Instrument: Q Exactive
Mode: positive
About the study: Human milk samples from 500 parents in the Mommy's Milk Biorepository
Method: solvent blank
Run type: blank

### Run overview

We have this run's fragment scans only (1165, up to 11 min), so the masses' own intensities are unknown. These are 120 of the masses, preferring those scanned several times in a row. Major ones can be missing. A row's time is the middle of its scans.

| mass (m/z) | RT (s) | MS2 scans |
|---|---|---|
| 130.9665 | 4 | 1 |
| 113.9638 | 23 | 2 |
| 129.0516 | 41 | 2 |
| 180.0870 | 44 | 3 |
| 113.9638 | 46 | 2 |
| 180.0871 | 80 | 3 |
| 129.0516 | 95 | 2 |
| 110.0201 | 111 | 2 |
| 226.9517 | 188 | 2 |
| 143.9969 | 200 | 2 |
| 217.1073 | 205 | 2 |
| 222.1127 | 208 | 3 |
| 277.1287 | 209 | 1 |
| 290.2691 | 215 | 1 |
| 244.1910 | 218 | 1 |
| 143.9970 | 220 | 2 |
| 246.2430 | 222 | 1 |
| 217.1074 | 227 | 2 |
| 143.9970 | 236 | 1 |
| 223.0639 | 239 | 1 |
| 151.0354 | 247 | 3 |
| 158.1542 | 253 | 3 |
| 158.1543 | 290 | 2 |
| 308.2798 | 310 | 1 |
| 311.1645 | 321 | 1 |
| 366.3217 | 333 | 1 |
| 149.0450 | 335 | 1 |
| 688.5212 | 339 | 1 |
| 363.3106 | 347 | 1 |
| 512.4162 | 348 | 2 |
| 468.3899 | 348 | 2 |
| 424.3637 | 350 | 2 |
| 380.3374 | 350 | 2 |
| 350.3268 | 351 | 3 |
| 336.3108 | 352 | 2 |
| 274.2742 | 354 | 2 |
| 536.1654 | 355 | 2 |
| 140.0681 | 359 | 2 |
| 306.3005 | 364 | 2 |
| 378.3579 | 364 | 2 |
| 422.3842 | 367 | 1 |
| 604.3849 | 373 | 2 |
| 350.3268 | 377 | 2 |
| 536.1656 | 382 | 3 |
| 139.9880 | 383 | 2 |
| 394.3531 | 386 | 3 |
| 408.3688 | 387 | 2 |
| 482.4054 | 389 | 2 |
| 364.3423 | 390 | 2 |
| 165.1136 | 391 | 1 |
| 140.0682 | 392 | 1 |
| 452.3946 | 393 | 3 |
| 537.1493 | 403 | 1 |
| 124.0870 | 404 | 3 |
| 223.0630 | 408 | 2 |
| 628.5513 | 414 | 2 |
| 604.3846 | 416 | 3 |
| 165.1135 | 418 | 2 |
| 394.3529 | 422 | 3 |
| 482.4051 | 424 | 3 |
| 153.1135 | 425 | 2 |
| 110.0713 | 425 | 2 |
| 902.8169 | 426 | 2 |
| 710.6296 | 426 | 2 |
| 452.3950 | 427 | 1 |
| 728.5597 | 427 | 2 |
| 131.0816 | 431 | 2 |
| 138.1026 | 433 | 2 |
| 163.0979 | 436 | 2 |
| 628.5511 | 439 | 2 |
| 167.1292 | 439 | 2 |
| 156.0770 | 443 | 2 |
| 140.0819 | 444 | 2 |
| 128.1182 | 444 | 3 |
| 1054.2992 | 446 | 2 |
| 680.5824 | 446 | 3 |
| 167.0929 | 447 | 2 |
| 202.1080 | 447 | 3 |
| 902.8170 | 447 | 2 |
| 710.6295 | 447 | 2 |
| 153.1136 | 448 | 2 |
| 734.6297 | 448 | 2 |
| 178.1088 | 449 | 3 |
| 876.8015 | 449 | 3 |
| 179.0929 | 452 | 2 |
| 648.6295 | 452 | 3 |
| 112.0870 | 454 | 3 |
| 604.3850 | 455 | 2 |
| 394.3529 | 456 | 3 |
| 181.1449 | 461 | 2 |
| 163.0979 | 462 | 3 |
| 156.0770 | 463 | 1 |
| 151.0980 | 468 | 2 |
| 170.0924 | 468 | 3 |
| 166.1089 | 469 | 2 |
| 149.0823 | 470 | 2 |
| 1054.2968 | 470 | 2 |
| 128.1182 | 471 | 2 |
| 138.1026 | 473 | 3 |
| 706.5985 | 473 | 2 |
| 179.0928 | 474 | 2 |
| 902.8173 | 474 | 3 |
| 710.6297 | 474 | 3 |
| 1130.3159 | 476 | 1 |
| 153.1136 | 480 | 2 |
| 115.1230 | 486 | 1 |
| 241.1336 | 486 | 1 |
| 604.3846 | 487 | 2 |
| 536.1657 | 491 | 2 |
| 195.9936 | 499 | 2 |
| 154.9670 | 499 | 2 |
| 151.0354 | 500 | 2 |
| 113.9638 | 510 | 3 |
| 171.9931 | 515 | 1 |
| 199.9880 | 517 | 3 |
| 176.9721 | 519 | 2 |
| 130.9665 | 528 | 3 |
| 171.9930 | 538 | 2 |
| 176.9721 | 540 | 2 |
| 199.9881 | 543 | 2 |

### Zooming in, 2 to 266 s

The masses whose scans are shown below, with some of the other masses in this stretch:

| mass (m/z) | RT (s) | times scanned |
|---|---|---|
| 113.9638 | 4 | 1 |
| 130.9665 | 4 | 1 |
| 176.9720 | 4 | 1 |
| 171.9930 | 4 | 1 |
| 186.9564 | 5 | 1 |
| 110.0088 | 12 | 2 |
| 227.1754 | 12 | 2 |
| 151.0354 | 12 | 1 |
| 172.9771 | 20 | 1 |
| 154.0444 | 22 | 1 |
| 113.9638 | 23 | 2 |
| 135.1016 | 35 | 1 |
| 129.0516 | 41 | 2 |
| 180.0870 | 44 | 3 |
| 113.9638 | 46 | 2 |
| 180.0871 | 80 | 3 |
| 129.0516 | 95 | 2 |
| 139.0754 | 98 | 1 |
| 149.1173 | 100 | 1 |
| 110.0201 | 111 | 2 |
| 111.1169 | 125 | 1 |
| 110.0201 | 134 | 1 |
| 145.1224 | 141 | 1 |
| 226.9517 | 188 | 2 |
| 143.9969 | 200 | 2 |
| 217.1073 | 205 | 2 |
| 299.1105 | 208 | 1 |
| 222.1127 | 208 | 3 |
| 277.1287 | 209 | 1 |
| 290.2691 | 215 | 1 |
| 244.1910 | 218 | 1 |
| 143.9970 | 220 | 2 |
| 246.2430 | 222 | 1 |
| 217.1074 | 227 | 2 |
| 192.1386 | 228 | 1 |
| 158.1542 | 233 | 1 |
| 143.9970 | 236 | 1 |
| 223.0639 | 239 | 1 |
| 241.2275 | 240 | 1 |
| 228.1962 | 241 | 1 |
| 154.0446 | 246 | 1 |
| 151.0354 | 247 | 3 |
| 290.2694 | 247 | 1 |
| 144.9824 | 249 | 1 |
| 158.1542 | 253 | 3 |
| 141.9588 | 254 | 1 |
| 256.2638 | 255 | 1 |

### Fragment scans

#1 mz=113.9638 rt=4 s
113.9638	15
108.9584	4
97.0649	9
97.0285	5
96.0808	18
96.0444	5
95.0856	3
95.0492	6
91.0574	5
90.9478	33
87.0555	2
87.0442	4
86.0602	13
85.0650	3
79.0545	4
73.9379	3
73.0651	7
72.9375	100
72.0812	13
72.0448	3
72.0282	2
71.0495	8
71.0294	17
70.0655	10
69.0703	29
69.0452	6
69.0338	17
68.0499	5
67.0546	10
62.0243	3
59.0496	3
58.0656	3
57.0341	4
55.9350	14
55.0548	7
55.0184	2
Reads as iron adduct ion (FeC2H4NO+). Estimated probability 0.97.

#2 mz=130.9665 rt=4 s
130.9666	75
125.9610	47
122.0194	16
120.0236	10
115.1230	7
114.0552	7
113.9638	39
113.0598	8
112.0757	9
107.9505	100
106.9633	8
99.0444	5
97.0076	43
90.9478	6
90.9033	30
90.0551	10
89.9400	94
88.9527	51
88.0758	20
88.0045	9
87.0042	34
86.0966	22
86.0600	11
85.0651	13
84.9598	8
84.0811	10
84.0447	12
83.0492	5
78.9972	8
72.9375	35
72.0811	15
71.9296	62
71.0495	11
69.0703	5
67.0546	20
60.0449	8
Reads as iron adduct ion (FeC2H5NO2+). Estimated probability 0.97.

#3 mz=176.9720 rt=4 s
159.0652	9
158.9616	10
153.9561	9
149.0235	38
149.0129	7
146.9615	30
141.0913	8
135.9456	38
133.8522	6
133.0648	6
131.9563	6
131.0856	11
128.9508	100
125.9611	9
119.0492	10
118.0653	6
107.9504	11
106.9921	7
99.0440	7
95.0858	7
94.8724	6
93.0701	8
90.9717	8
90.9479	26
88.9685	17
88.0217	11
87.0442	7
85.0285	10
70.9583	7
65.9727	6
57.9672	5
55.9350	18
Reads as iron adduct ion (FeC3H7NO4+). Estimated probability 0.92.

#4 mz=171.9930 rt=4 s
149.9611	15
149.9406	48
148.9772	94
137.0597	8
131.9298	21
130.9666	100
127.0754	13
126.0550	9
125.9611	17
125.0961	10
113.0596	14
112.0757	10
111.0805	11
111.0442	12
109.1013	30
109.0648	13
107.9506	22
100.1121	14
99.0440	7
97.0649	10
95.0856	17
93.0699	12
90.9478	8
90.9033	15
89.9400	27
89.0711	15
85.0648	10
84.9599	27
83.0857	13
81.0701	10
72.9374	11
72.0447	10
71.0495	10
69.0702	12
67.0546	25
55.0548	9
Reads as iron adduct ion (FeC4H8N2O2+). Estimated probability 0.95.

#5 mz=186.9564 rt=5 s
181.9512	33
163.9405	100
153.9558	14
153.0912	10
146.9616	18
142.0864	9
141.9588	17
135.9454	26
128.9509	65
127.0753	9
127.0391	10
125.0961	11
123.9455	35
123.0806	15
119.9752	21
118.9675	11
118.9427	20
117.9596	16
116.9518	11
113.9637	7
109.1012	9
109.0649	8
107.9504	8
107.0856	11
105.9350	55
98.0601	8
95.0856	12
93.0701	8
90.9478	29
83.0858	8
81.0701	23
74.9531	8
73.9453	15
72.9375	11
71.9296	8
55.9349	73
Reads as inorganic or metal-containing ion. Estimated probability 0.80.

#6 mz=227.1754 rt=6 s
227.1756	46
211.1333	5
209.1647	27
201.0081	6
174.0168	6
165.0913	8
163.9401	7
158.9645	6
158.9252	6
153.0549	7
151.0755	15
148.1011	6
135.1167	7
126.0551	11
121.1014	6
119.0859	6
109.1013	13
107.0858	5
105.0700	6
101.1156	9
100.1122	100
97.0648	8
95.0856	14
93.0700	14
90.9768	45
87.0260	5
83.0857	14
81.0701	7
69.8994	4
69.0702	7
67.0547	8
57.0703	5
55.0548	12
Best ion formula, uncertain: C12H23N2O2+. Estimated probability 0.86.
Peak assignments: 227.1756 precursor; 209.1647 C12H21N2O+ loss of H2O; 135.1167 C10H15+ loss of C2H8N2O2; 126.0551 C6H8NO2+; 121.1014 C9H13+; 119.0859 C9H11+; 109.1013 C8H13+; 107.0858 C8H11+; 105.0700 C8H9+; 100.1122 C6H14N+; 97.0648 C6H9O+; 95.0856 C7H11+; 93.0700 C7H9+; 83.0857 C6H11+; 81.0701 C6H9+; 69.0702 C5H9+; 67.0547 C5H7+; 57.0703 C4H9+; 55.0548 C4H7+
Candidates for C12H22N2O2 [M+H]+, with the chance of each: 1,8-diazacyclotetradecane-2,7-dione, O=C1CCCCC(=O)NCCCCCCN1: 0.17; 3-(2-methylbutyl)-6-propan-2-ylpiperazine-2,5-dione, CCC(C)CC1NC(=O)C(C(C)C)NC1=O: 0.04; 3-pentyl-6-propan-2-ylpiperazine-2,5-dione, CCCCCC1NC(=O)C(C(C)C)NC1=O: 0.04; not listed: 0.75

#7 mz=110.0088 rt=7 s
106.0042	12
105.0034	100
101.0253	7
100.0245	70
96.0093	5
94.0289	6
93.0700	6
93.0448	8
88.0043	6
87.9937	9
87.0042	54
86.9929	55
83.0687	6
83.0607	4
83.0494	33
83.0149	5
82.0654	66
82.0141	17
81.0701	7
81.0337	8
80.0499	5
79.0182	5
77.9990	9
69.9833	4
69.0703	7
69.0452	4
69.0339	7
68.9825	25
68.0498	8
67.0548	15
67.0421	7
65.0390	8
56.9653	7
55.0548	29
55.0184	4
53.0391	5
Reads as magnesium adduct ion (MgC3H4NO2+). Estimated probability 0.79.

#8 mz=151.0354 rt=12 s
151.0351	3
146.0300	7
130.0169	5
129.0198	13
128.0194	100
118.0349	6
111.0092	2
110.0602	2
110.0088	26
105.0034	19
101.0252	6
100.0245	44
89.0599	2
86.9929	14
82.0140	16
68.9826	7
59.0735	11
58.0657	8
Reads as magnesium adduct ion (MgC5H7N2O2+). Estimated probability 0.79.

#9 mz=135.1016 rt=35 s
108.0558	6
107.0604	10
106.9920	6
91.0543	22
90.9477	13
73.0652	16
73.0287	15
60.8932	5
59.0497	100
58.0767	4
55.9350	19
Ion C6H15O3+, likely [M+H]+ of C6H14O3; structure open. Estimated probability 0.96. Class: Organooxygen compounds.
Peak assignments: 73.0652 C4H9O+ loss of C2H6O2; 73.0287 C3H5O2+; 59.0497 C3H7O+ loss of C3H8O2
Candidates for C6H14O3 [M+H]+, with the chance of each: Diglyme, COCCOCCOC: 0.44; poly(propylene glycol) macromolecule, CC(O)COC(C)CO: 0.04; not listed: 0.52

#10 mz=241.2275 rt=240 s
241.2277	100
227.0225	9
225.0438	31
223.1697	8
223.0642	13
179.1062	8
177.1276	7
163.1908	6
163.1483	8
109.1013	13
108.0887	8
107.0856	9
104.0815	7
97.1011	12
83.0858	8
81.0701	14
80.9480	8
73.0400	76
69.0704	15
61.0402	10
Best ion formula, uncertain: C14H29N2O+. Estimated probability 0.81.
Peak assignments: 241.2277 precursor; 163.1483 C12H19+; 109.1013 C8H13+; 107.0856 C8H11+; 97.1011 C7H13+; 83.0858 C6H11+; 81.0701 C6H9+; 73.0400 C2H5N2O+; 69.0704 C5H9+
Candidates for C14H28N2O [M+H]+, with the chance of each: 3-(3-methylnonan-3-yl)azetidine-1-carboxamide, CCCCCCC(C)(CC)C1CN(C(N)=O)C1: 0.14; not listed: 0.86

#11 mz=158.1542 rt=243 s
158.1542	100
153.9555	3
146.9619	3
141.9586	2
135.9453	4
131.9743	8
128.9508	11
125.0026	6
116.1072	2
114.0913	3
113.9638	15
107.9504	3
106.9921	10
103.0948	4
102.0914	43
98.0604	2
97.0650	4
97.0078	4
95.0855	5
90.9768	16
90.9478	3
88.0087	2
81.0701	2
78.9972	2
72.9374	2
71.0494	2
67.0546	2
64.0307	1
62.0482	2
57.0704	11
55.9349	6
Ion C9H20NO+, likely [M+H]+ of C9H19NO; structure open.

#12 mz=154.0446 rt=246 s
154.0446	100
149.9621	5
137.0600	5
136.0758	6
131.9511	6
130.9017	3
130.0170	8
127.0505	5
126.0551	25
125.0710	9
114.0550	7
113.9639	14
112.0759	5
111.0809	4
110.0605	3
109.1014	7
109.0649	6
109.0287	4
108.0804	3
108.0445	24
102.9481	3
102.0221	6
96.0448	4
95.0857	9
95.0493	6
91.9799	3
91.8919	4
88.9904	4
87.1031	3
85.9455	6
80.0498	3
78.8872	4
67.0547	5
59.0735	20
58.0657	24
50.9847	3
Low-mass fragments fit 109.0649 C7H9O+, 95.0493 C6H7O+, 80.0498 C5H6N+, 67.0547 C5H7+.

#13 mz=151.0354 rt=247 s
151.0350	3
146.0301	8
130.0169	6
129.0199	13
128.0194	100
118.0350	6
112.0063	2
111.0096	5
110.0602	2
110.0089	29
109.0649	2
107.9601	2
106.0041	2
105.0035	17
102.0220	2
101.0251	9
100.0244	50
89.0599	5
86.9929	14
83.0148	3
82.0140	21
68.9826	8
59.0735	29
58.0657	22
Reads as magnesium adduct ion (MgC5H7N2O2+). A better scan would help confirm this. Estimated probability 0.77.

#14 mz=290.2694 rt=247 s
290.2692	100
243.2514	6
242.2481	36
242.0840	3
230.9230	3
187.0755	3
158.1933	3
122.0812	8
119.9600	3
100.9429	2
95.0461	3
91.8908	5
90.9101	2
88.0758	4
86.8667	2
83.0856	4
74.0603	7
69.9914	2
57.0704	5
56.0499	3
Ion formula C16H36NO3+; adduct and structure open. A better scan would help confirm this. Estimated probability 0.93.
Peak assignments: 290.2692 precursor; 242.2481 C15H32NO+ loss of CH4O2; 122.0812 C4H12NO3+; 88.0758 C4H10NO+; 83.0856 C6H11+; 74.0603 C3H8NO+; 57.0704 C4H9+; 56.0499 C3H6N+

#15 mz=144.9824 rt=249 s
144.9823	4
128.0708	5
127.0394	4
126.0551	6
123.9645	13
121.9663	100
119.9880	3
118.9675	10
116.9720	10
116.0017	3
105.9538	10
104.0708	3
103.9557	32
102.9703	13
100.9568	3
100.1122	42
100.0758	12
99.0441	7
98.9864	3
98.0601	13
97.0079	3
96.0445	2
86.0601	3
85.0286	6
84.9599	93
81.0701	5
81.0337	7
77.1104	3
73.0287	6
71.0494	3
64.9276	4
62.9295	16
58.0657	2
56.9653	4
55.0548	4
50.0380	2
Reads as inorganic or metal-containing ion. A better scan would help confirm this. Estimated probability 0.78.

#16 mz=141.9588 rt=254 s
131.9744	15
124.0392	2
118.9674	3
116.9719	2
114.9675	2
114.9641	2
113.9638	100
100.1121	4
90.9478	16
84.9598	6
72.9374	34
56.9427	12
Reads as inorganic or metal-containing ion. Estimated probability 0.80.

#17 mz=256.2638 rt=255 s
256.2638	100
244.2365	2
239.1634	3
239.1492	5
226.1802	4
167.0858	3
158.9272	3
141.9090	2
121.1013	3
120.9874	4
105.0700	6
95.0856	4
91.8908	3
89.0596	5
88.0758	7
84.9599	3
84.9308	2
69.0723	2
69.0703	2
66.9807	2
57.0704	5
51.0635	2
Ion C16H34NO+, likely [M+H]+ of C16H33NO; structure open.

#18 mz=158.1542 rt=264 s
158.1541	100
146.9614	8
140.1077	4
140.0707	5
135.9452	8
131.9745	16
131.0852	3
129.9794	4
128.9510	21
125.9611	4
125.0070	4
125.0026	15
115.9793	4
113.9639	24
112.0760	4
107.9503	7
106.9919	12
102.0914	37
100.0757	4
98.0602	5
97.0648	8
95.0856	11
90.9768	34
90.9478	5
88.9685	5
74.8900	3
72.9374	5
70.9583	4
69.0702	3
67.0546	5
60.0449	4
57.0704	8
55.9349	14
Ion formula C9H20NO+; adduct and structure open. A better scan would help confirm this.

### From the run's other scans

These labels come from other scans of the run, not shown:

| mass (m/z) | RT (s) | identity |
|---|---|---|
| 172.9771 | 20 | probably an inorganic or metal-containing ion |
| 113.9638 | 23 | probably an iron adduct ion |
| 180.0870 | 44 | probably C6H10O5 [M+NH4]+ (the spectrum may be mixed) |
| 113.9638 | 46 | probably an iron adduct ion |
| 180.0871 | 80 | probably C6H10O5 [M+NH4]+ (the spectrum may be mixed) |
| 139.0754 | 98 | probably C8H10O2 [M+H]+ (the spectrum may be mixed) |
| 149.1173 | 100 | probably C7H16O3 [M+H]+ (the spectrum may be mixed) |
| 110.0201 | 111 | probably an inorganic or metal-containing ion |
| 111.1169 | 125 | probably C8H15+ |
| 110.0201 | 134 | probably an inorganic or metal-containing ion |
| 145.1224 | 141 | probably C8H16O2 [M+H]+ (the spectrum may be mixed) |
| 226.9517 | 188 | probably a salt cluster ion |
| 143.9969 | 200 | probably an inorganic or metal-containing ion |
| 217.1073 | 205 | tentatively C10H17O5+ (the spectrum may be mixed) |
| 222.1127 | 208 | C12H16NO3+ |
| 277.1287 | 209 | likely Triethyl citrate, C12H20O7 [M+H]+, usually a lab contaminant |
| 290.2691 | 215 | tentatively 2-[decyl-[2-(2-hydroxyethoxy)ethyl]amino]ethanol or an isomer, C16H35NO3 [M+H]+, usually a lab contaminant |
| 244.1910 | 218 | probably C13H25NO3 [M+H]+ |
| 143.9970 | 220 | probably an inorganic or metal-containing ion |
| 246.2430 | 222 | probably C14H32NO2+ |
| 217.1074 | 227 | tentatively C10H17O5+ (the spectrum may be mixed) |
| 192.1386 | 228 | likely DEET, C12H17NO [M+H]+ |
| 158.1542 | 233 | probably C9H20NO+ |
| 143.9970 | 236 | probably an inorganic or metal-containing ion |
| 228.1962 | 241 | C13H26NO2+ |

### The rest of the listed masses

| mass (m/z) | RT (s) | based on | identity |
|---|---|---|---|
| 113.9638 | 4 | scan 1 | probably an iron adduct ion |
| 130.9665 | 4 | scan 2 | probably an iron adduct ion |
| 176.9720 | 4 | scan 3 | probably an iron adduct ion |
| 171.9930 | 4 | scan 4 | probably an iron adduct ion |
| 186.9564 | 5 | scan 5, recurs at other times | probably an inorganic or metal-containing ion (perhaps background, or a peak's tail) |
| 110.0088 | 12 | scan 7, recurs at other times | probably a magnesium adduct ion (perhaps background, or a peak's tail) |
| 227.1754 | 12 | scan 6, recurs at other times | tentatively C12H23N2O2+ (perhaps background, or a peak's tail) |
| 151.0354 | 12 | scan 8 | probably a magnesium adduct ion |
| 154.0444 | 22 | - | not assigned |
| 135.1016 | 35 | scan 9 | probably C6H14O3 [M+H]+ |
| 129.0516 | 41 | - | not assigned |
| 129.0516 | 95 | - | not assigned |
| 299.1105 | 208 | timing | probably [M+Na]+ of the molecule that gives 277.1287 (likely Triethyl citrate), usually a lab contaminant |
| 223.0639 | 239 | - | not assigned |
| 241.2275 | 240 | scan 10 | tentatively C14H29N2O+ |
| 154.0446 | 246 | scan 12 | not assigned |
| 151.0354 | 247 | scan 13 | probably a magnesium adduct ion |
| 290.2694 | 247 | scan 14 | probably C16H36NO3+ |
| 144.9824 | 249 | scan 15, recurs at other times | probably an inorganic or metal-containing ion (perhaps background, or a peak's tail) |
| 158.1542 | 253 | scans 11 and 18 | probably C9H19NO [M+H]+ |
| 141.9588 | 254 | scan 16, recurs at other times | probably an inorganic or metal-containing ion (perhaps background, or a peak's tail) |
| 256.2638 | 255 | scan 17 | probably C16H33NO [M+H]+ |

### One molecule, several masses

- At 209 s, 2 masses probably come from one molecule, likely Triethyl citrate (C12H20O7), usually a lab contaminant: 277.1287 [M+H]+ and 299.1105 [M+Na]+.